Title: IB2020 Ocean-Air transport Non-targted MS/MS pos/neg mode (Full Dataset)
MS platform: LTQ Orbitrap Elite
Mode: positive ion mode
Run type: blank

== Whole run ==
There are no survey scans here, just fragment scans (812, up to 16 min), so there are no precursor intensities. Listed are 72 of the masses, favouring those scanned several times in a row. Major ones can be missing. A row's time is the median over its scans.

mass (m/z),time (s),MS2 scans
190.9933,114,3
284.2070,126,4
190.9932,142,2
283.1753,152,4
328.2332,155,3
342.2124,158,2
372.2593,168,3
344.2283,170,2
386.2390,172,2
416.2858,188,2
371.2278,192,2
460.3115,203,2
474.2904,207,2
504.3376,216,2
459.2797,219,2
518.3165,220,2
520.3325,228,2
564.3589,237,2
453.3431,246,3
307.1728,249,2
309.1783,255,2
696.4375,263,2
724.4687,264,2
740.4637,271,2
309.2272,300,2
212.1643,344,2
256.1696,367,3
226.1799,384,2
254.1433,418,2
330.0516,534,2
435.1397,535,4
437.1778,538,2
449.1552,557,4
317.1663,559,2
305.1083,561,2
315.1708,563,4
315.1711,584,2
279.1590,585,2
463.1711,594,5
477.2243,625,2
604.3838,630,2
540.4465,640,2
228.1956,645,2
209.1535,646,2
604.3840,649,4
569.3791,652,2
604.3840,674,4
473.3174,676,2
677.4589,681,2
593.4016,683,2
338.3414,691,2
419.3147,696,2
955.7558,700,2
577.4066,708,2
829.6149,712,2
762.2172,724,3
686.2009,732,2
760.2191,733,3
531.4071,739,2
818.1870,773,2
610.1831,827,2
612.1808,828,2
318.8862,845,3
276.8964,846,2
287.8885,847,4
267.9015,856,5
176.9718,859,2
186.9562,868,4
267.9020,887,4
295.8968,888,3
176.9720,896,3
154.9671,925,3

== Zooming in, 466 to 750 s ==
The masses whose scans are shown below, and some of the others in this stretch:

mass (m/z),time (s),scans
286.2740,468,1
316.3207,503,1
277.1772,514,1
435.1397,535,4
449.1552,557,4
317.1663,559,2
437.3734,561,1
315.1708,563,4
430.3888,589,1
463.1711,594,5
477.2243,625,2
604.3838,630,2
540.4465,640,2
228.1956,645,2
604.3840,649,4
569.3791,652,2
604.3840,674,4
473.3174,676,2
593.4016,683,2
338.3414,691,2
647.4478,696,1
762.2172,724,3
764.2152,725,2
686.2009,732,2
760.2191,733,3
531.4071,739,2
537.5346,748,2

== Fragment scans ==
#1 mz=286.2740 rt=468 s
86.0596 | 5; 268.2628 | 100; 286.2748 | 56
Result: Neutral losses: H2O to 268.2628. Peaks explained: 268.2628 C17H34NO+, 86.0596 C4H8NO+. C17H36NO2+; most likely C17H35NO2 as [M+H]+. No structure assigned. Confidence 0.88.

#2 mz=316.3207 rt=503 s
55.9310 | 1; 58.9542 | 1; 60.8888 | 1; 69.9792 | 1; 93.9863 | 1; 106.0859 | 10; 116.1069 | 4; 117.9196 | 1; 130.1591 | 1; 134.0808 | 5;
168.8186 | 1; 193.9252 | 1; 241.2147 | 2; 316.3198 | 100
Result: Ion formula C19H42NO2+; adduct and structure open. Confidence 0.93.
Structure candidates for C19H38O2 [M+NH4]+, most likely first:
- Methyl stearate, CCCCCCCCCCCCCCCCCC(=O)OC, p=0.28
- FA 19:0, CCCCCCCCCCCCCCCCCCC(=O)O, p=0.13
- other, p=0.59

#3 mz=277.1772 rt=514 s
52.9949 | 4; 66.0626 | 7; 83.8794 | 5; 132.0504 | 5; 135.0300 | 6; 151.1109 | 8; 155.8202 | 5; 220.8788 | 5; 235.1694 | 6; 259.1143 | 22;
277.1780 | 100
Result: Not annotated.

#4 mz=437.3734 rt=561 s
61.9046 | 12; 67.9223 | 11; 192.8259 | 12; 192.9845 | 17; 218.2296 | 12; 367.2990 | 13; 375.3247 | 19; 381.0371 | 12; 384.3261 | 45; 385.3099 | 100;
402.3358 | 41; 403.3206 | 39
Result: Neutral losses: H2O + NH3 to 402.3358. Tentative formulas, best first: C26H49N2O3+, score 0.14.

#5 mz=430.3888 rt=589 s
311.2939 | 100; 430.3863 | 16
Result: Tentative composition C25H52NO4+. A better scan would help confirm this. Confidence 0.82.

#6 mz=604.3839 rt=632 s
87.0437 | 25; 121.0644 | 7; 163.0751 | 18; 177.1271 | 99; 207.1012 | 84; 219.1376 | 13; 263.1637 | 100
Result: Peaks explained: 263.1637 C16H23O3+, 207.1012 C12H15O3+, 177.1271 C12H17O+. [M+NH4]+ of C34H50O8, probably Cc1cc(CCC(=O)OCCOCCOCCOC(=O)CCc2cc(C)c(O)c(C(C)(C)C)c2)cc(C(C)(C)C)c1O. Confidence 0.85. Class: Benzene and substituted derivatives.
Structure candidates for C34H50O8 [M+NH4]+, most likely first:
- Cc1cc(CCC(=O)OCCOCCOCCOC(=O)CCc2cc(C)c(O)c(C(C)(C)C)c2)cc(C(C)(C)C)c1O, p=0.85
- other, p=0.15

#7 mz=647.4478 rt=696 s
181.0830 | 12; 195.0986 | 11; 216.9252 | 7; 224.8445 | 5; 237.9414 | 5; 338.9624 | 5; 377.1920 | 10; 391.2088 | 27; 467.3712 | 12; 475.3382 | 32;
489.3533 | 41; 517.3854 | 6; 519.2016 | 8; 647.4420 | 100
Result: Tentative formulas, best first: C36H64NaO8+, score 0.11.

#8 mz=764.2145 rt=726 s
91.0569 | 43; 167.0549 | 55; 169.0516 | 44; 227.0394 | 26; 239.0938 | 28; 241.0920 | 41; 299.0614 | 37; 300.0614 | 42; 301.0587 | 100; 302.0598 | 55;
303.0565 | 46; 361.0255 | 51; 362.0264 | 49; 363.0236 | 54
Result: Unknown.

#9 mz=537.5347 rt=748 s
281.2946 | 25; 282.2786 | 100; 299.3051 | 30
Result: [M+H]+ of C34H68N2O2; probably N-[2-(hexadecanoylamino)ethyl]hexadecanamide, CCCCCCCCCCCCCCCC(=O)NCCNC(=O)CCCCCCCCCCCCCCC or a near isomer. Confidence 0.73.

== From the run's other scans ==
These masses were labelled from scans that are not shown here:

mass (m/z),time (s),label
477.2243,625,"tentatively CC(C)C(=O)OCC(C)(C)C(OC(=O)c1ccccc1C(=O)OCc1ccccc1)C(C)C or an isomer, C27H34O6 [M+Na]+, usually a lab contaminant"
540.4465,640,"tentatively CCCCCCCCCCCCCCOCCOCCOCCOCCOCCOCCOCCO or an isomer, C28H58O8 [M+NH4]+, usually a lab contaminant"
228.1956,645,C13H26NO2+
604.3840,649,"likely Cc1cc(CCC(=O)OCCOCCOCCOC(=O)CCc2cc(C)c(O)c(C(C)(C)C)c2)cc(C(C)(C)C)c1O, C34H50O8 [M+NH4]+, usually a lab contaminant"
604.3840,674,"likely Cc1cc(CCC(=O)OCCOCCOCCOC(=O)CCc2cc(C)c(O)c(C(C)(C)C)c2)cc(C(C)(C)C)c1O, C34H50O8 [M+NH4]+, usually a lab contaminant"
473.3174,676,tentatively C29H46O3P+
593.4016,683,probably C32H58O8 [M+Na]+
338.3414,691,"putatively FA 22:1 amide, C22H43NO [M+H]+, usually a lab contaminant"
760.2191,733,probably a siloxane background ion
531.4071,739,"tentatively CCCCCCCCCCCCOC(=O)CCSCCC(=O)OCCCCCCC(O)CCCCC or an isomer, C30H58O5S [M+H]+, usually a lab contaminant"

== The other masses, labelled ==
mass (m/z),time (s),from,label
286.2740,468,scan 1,probably C17H35NO2 [M+H]+
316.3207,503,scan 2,C19H42NO2+
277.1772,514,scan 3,not assigned
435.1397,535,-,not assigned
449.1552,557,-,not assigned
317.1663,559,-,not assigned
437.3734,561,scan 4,not assigned
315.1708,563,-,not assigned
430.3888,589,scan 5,tentatively C25H52NO4+
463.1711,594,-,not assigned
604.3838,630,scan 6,"likely Cc1cc(CCC(=O)OCCOCCOCCOC(=O)CCc2cc(C)c(O)c(C(C)(C)C)c2)cc(C(C)(C)C)c1O, C34H50O8 [M+NH4]+, usually a lab contaminant"
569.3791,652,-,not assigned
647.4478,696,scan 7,not assigned
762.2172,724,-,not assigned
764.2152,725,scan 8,not assigned
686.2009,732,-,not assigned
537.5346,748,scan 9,"likely N-[2-(hexadecanoylamino)ethyl]hexadecanamide or an isomer, C34H68N2O2 [M+H]+, usually a lab contaminant"